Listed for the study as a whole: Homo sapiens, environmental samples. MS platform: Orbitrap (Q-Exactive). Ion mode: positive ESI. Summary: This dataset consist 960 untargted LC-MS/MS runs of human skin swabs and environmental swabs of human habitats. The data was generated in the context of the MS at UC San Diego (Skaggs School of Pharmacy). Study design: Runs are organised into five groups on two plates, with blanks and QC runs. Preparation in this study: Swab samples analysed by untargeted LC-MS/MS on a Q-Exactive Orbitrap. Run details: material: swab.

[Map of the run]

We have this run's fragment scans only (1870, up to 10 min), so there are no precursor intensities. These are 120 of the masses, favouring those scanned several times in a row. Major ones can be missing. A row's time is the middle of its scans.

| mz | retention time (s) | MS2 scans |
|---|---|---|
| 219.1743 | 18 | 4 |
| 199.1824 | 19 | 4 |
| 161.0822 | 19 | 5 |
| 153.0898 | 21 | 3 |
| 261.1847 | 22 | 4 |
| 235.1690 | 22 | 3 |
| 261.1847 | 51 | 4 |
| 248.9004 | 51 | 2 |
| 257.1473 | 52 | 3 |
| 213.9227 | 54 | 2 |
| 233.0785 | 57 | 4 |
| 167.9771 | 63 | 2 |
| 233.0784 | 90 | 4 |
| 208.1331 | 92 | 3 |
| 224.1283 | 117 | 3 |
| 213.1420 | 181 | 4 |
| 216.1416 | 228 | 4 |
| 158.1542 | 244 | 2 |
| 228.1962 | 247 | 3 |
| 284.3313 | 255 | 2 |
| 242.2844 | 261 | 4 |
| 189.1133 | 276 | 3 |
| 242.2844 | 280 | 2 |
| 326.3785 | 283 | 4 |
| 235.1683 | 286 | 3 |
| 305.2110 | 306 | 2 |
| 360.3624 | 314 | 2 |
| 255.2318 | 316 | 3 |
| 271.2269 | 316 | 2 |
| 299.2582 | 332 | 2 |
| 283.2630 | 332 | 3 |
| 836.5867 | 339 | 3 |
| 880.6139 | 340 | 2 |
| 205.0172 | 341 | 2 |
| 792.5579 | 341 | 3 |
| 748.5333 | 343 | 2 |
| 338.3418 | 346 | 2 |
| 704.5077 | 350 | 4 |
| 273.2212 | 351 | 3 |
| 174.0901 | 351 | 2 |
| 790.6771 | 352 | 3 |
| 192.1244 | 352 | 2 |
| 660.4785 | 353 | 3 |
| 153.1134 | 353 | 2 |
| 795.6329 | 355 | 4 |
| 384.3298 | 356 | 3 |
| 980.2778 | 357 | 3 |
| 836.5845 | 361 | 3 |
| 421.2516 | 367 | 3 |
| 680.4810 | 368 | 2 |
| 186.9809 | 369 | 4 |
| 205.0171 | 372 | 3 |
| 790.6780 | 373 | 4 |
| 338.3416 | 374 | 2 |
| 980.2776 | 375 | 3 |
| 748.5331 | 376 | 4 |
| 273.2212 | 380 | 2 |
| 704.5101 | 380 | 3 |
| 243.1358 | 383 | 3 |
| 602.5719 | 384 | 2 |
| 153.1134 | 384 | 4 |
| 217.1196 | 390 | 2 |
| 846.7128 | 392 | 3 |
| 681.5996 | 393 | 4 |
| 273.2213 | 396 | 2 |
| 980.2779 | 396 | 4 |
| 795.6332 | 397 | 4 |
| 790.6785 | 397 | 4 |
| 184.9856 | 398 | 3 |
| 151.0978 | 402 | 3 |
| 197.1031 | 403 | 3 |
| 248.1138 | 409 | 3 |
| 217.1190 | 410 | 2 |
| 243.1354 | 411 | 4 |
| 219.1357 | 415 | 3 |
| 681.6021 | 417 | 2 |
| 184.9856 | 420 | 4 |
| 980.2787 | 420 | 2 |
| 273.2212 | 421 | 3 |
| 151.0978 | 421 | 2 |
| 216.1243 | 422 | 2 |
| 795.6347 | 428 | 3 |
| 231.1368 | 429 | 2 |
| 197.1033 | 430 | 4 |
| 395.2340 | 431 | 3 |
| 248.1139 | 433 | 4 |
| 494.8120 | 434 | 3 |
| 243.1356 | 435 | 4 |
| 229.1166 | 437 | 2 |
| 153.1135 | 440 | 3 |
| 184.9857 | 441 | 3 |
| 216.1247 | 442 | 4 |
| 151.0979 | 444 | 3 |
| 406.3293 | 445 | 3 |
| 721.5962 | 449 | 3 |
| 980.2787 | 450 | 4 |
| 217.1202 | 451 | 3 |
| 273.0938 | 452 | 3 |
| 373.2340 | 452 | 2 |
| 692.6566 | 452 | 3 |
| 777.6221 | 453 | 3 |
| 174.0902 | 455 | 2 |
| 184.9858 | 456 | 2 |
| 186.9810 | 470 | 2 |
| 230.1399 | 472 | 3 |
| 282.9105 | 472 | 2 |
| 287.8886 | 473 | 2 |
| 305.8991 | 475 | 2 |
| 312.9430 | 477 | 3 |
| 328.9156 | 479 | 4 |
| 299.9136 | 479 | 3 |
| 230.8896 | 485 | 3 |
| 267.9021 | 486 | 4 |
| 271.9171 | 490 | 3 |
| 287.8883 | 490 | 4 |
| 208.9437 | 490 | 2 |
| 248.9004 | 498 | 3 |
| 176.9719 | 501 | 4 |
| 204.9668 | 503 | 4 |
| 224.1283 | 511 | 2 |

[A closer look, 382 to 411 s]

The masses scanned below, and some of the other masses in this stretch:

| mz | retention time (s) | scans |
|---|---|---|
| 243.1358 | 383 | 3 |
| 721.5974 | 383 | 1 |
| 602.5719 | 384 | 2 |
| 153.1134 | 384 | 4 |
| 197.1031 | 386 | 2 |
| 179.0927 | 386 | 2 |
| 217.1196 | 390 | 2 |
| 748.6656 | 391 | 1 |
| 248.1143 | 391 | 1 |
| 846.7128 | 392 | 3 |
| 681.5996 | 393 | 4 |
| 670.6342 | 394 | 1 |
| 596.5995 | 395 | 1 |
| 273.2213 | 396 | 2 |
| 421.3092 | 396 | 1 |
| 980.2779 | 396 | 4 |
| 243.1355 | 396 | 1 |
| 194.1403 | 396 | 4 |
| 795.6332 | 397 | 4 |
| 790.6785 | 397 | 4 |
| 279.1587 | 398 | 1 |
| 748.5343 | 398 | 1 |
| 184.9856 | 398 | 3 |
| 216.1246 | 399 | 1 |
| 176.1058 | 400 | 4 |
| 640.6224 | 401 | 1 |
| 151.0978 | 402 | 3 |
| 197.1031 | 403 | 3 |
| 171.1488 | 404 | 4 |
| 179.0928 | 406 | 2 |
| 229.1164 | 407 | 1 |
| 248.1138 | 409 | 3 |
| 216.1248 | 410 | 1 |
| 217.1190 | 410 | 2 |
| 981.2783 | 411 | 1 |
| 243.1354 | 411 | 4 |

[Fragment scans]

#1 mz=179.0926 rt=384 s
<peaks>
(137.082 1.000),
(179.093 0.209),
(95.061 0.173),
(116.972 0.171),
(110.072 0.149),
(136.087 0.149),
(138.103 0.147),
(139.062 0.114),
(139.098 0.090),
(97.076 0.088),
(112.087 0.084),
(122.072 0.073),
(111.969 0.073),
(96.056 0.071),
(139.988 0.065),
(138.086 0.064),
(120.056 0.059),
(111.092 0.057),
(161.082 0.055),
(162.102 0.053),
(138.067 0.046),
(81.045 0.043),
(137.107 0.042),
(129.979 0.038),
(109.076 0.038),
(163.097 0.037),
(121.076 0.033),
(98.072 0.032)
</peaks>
Ion C8H11N4O+, likely [M+H]+ of C8H10N4O; structure open.
Fragment ions:
81.045 C4H5N2+ (C4H6N2O lost)
95.061 C5H7N2+ (C3H4N2O lost)
96.056 C4H6N3+ (C4H5NO lost)
97.076 C5H9N2+ (C3H2N2O lost)
110.072 C5H8N3+ (C3H3NO lost)
111.092 C6H11N2+ (C2N2O lost)
112.087 C5H10N3+ (C3HNO lost)
120.056 C6H6N3+ (C2H5NO lost)
122.072 C6H8N3+ (C2H3NO lost)
136.087 C7H10N3+ (HNCO lost)
137.082 C6H9N4+ (C2H2O lost)
138.067 C6H8N3O+ (C2H3N lost)
139.062 C5H7N4O+ (C3H4 lost)
161.082 C8H9N4+ (H2O lost)
179.093 C8H11N4O+ precursor

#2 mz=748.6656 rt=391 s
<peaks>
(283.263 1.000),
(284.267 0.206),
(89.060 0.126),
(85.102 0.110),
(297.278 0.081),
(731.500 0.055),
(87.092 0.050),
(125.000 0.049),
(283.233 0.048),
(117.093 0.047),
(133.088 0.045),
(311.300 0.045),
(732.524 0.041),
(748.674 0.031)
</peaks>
Tentative formulas, best first: C43H90NO8+, score 0.59. Under C43H90NO8+: peaks explained: 297.278 C19H37O2+, 283.263 C18H35O2+, 85.102 C6H13+. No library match.

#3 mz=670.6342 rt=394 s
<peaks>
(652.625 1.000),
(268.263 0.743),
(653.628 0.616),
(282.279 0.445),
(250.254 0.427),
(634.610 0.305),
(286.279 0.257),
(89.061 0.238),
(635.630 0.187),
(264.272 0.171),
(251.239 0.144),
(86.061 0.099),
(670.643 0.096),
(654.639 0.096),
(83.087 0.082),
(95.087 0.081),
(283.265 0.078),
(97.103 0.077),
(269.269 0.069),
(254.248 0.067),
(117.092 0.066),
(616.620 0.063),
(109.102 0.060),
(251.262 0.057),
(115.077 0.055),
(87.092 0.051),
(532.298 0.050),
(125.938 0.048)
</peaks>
[M+H]+ of Cer 41:0;O4, C41H83NO5.
Fragment ions:
86.061 C4H8NO+
250.254 C17H32N+
254.248 C16H32NO+
268.263 C17H34NO+
282.279 C18H36NO+
283.265 C18H35O2+
652.625 C41H82NO4+ (H2O lost)
670.643 C41H84NO5+ precursor

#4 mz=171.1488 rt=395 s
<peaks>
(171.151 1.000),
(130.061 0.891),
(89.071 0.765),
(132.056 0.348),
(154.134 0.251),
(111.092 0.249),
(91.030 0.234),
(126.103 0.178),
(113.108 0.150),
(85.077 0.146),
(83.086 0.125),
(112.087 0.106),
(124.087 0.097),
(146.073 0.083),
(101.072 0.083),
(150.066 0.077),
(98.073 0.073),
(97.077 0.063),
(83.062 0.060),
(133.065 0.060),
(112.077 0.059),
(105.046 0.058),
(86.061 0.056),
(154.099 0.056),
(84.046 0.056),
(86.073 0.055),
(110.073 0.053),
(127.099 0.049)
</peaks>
By mass alone: 126.103 C6H12N3+, 113.108 C6H13N2+, 111.092 C6H11N2+, 89.071 C3H9N2O+, 85.077 C4H9N2+, 83.086 C6H11+. Formula: undetermined. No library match.

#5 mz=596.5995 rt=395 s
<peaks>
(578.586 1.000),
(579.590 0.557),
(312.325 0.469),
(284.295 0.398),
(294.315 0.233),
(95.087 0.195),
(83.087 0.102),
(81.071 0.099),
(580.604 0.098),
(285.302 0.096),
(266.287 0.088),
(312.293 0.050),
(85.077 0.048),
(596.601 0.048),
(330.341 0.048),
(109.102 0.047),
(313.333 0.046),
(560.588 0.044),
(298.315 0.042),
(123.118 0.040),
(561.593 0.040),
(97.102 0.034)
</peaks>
Tentatively the lipid Cer 38:0;O2 (C38H77NO3, [M+H]+).
Fragment ions:
284.295 C18H38NO+
294.315 C20H40N+
312.325 C20H42NO+
578.586 C38H76NO2+ (H2O lost)
596.601 C38H78NO3+ precursor

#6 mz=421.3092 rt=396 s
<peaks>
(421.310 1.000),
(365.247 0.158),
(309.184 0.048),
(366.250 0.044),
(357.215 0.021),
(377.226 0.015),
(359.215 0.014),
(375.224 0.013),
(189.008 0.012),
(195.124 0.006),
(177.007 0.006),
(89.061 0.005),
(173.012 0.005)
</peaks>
Precursor loses C4H8 to 365.247. Tentative formulas, best first: C29H41O2+, score 0.27. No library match.

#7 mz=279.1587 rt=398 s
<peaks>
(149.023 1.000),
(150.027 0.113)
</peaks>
Ion C16H23O4+, likely [M+H]+ of C16H22O4; structure open.
Fragment ions:
149.023 C8H5O3+ (C8H18O lost)

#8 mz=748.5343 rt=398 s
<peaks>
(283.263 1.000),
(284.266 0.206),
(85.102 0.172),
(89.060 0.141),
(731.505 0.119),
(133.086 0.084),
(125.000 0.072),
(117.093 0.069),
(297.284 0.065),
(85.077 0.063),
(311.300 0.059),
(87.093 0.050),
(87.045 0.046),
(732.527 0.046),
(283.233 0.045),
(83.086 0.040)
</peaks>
[M+NH4]+ of C36H75O12P; probably CCCCCCCCCCOCCOCCOCCOCCOP(=O)(O)OCCOCCOCCOCCOCCCCCCCCCC or a near isomer. Likely class: Organic phosphoric acids and derivatives. This scan alone may not settle the call.
Fragment ions:
85.102 C6H13+
89.060 C4H9O2+
125.000 C2H6O4P+
133.086 C6H13O3+
283.263 C18H35O2+
731.505 C36H76O12P+ (NH3 lost)

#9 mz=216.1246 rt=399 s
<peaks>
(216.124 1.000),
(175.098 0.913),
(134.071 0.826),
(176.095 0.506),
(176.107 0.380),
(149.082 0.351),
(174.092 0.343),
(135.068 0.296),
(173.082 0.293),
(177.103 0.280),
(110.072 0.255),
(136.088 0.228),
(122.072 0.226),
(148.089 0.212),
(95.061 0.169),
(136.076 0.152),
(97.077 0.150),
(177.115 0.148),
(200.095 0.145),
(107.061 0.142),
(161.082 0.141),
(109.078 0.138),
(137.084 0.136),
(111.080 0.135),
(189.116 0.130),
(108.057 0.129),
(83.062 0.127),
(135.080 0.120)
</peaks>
Best ion formula, uncertain: C11H14N5+. This spectrum alone may not be enough to confirm it.

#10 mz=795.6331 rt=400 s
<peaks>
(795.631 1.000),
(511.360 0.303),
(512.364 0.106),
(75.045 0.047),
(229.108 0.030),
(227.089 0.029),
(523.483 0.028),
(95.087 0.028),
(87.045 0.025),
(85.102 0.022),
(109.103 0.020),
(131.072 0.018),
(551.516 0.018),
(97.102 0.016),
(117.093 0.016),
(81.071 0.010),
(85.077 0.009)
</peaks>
Ion C45H88NaO9+, likely [M+Na]+ of C45H88O9; structure open.
Chance of each structure for C45H88O9 [M+Na]+:
CCCCCCCCCCCCCCCCCC(=O)OCC(O)COCC(O)COCC(O)COC(=O)CCCCCCCCCCCCCCCCC: 8%
CCCCCCCCC(C)CCCCCCCC(=O)OCC(O)COCC(O)COCC(O)COC(=O)CCCCCCCC(C)CCCCCCCC: 3%
something else: 89%
Fragment ions:
75.045 C3H7O2+
227.089 C9H16NaO5+
229.108 C11H17O5+
511.360 C27H52NaO7+
795.631 C45H88NaO9+ precursor

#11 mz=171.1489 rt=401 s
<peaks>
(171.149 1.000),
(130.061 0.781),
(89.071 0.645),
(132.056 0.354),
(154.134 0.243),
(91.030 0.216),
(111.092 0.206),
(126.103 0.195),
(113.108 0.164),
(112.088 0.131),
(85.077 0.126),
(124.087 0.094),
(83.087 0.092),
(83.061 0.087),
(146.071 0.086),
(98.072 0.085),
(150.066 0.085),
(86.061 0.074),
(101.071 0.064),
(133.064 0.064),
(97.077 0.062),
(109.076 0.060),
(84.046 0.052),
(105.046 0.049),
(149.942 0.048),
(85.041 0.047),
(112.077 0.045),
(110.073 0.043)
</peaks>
Best ion formula, uncertain: C9H19N2O+. This scan alone may not settle the call.

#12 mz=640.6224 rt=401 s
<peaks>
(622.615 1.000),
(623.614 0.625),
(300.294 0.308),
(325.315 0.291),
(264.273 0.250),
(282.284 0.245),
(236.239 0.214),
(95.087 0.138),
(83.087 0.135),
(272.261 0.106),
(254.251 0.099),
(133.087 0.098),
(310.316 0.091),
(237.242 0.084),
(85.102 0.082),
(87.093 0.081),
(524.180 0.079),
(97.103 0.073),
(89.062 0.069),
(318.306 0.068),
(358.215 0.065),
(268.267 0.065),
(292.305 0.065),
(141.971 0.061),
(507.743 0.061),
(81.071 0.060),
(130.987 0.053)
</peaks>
Ion C40H82NO4+, likely [M+H]+ of C40H81NO4; structure open. Some main peaks are unassigned, so the spectrum may be mixed.

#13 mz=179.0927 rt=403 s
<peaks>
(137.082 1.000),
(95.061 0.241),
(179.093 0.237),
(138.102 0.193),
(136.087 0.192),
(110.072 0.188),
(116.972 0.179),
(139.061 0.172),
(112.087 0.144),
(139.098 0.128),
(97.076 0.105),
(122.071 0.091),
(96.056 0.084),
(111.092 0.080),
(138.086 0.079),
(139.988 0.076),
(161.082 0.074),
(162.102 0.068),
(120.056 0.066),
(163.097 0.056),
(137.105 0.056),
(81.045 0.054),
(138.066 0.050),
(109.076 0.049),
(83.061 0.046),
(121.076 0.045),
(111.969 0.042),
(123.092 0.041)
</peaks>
Ion C8H11N4O+, likely [M+H]+ of C8H10N4O; structure open.
Fragment ions:
81.045 C4H5N2+ (C4H6N2O lost)
83.061 C4H7N2+ (C4H4N2O lost)
95.061 C5H7N2+ (C3H4N2O lost)
96.056 C4H6N3+ (C4H5NO lost)
97.076 C5H9N2+ (C3H2N2O lost)
109.076 C6H9N2+ (C2H2N2O lost)
110.072 C5H8N3+ (C3H3NO lost)
111.092 C6H11N2+ (C2N2O lost)
112.087 C5H10N3+ (C3HNO lost)
120.056 C6H6N3+ (C2H5NO lost)
121.076 C7H9N2+ (CH2N2O lost)
122.071 C6H8N3+ (C2H3NO lost)
123.092 C7H11N2+ (CN2O lost)
136.087 C7H10N3+ (HNCO lost)
137.082 C6H9N4+ (C2H2O lost)
138.066 C6H8N3O+ (C2H3N lost)
139.061 C5H7N4O+ (C3H4 lost)
161.082 C8H9N4+ (H2O lost)
179.093 C8H11N4O+ precursor

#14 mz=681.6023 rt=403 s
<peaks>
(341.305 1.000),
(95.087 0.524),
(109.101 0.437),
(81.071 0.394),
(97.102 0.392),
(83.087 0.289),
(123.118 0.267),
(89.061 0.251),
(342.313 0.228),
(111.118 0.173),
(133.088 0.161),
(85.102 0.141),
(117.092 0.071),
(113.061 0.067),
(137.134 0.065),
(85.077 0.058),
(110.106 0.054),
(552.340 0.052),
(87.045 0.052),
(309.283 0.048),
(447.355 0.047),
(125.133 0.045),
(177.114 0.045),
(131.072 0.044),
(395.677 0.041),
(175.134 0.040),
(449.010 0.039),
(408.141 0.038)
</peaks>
Possibly a dimer of the ion at 341.305. By mass alone: 109.101 C8H13+, 97.102 C7H13+. Formula: undetermined. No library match.

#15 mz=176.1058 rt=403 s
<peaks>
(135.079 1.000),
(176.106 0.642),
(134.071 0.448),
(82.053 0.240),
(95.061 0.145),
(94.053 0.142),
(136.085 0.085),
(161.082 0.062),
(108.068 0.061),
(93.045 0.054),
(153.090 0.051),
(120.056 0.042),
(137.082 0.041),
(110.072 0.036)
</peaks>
By mass alone: 134.071 C7H8N3+. Formula: undetermined. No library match.

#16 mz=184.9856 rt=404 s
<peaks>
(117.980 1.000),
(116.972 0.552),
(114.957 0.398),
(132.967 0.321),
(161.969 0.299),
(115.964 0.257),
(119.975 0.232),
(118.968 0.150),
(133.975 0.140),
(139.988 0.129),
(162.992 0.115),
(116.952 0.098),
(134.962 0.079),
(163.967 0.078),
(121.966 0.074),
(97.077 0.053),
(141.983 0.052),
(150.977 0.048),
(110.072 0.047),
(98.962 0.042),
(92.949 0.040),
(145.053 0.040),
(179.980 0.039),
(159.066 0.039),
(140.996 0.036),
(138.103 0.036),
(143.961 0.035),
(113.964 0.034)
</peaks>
Reads as inorganic or metal-containing ion.

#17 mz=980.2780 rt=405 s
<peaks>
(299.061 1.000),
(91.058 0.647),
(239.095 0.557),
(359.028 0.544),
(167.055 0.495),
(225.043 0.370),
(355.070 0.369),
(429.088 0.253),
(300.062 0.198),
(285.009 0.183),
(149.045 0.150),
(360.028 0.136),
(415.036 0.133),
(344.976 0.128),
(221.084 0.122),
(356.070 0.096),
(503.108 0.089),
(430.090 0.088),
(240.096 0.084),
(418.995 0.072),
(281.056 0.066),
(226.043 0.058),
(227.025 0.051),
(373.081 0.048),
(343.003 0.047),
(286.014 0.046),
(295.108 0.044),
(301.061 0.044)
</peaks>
Reads as siloxane background ion.

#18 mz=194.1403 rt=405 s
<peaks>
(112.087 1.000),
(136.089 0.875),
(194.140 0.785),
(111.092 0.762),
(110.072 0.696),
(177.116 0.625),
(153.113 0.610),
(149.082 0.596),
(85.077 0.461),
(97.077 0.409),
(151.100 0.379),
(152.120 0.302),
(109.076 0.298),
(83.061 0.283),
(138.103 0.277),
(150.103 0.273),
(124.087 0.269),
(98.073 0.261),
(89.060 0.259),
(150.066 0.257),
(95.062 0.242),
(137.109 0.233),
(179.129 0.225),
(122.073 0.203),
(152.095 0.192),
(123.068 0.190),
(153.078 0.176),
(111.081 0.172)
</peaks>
The ion is C9H16N5+.

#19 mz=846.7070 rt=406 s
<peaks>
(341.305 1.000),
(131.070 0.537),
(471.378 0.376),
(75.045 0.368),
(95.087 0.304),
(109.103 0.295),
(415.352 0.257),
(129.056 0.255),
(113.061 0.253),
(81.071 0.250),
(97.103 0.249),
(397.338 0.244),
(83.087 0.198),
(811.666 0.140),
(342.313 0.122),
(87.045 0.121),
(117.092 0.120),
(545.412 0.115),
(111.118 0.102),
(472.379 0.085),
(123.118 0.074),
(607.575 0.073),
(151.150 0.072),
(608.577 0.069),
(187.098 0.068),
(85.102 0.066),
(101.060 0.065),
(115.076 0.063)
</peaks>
By mass alone: 131.070 C6H11O3+, 101.060 C5H9O2+, 75.045 C3H7O2+. Formula: undetermined. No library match.

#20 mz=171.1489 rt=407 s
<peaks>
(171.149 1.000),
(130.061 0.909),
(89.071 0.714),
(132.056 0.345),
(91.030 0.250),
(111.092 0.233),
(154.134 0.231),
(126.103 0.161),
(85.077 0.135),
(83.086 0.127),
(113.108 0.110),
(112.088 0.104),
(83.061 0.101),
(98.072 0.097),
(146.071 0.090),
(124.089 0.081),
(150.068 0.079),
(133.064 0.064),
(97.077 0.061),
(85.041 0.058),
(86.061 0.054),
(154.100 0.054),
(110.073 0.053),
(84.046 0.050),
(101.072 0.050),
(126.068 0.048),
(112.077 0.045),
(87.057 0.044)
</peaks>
Best ion formula, uncertain: C9H19N2O+. This scan alone may not settle the call.

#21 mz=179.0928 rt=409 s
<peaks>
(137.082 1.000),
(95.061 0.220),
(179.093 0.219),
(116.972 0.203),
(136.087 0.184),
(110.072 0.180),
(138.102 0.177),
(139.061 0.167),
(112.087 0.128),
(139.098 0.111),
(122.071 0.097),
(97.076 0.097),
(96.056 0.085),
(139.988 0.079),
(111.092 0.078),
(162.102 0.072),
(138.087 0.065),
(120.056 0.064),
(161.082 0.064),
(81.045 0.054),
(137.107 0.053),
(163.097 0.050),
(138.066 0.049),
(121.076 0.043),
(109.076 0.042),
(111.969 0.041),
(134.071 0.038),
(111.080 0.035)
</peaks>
Ion C8H11N4O+, likely [M+H]+ of C8H10N4O; structure open.
Fragment ions:
81.045 C4H5N2+ (C4H6N2O lost)
95.061 C5H7N2+ (C3H4N2O lost)
96.056 C4H6N3+ (C4H5NO lost)
97.076 C5H9N2+ (C3H2N2O lost)
109.076 C6H9N2+ (C2H2N2O lost)
110.072 C5H8N3+ (C3H3NO lost)
111.092 C6H11N2+ (C2N2O lost)
112.087 C5H10N3+ (C3HNO lost)
120.056 C6H6N3+ (C2H5NO lost)
121.076 C7H9N2+ (CH2N2O lost)
122.071 C6H8N3+ (C2H3NO lost)
136.087 C7H10N3+ (HNCO lost)
137.082 C6H9N4+ (C2H2O lost)
138.066 C6H8N3O+ (C2H3N lost)
139.061 C5H7N4O+ (C3H4 lost)
161.082 C8H9N4+ (H2O lost)
179.093 C8H11N4O+ precursor

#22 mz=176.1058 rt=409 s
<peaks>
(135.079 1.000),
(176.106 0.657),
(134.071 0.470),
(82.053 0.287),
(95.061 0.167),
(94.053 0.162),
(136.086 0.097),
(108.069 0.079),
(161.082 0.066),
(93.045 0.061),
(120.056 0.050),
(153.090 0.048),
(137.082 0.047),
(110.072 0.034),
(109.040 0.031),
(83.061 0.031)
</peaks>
By mass alone: 134.071 C7H8N3+, 120.056 C6H6N3+. Formula: undetermined. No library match.

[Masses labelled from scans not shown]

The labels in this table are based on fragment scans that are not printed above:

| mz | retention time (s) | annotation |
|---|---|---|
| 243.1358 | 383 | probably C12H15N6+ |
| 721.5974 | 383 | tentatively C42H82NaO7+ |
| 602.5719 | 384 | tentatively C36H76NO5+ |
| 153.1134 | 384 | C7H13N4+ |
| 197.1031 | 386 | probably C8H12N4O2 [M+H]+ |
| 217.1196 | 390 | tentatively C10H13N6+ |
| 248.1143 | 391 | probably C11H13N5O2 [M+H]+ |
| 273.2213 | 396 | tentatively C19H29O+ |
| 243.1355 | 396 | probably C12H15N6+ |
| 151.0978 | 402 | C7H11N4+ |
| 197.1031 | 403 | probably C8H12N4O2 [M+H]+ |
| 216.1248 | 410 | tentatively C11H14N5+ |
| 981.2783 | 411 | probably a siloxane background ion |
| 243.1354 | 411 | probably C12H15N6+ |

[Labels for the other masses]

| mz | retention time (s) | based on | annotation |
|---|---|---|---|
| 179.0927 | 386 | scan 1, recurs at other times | probably C8H10N4O [M+H]+ (perhaps background, or a peak's tail) |
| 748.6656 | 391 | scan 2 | not assigned |
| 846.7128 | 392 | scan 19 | not assigned |
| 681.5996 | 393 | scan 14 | not assigned |
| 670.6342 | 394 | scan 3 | Cer 41:0;O4, C41H83NO5 [M+H]+ |
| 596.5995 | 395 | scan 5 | tentatively Cer 38:0;O2, C38H77NO3 [M+H]+ |
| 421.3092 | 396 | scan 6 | not assigned |
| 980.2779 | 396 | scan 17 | probably a siloxane background ion |
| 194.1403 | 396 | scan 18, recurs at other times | probably C9H16N5+ (perhaps background, or a peak's tail) |
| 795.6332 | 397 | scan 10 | probably C45H88O9 [M+Na]+ |
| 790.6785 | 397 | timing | probably [M+NH4]+ of the molecule that gives 795.6332 (C45H88O9) |
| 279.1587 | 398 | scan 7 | probably C16H22O4 [M+H]+ |
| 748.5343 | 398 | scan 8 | likely CCCCCCCCCCOCCOCCOCCOCCOP(=O)(O)OCCOCCOCCOCCOCCCCCCCCCC or an isomer, C36H75O12P [M+NH4]+, usually a lab contaminant |
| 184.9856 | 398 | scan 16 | probably an inorganic or metal-containing ion |
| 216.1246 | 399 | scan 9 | tentatively C11H14N5+ |
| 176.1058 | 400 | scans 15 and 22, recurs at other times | not assigned (perhaps background, or a peak's tail) |
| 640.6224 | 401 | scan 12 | probably C40H81NO4 [M+H]+ (the spectrum may be mixed) |
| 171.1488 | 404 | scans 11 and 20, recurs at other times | tentatively C9H19N2O+ (perhaps background, or a peak's tail) |
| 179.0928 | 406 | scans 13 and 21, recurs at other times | probably C8H10N4O [M+H]+ (perhaps background, or a peak's tail) |
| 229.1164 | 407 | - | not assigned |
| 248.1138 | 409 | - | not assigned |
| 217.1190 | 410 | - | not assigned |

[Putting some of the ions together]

- At 397 s, 2 masses probably come from one molecule, C45H88O9: 795.6332 [M+Na]+ and 790.6785 [M+NH4]+.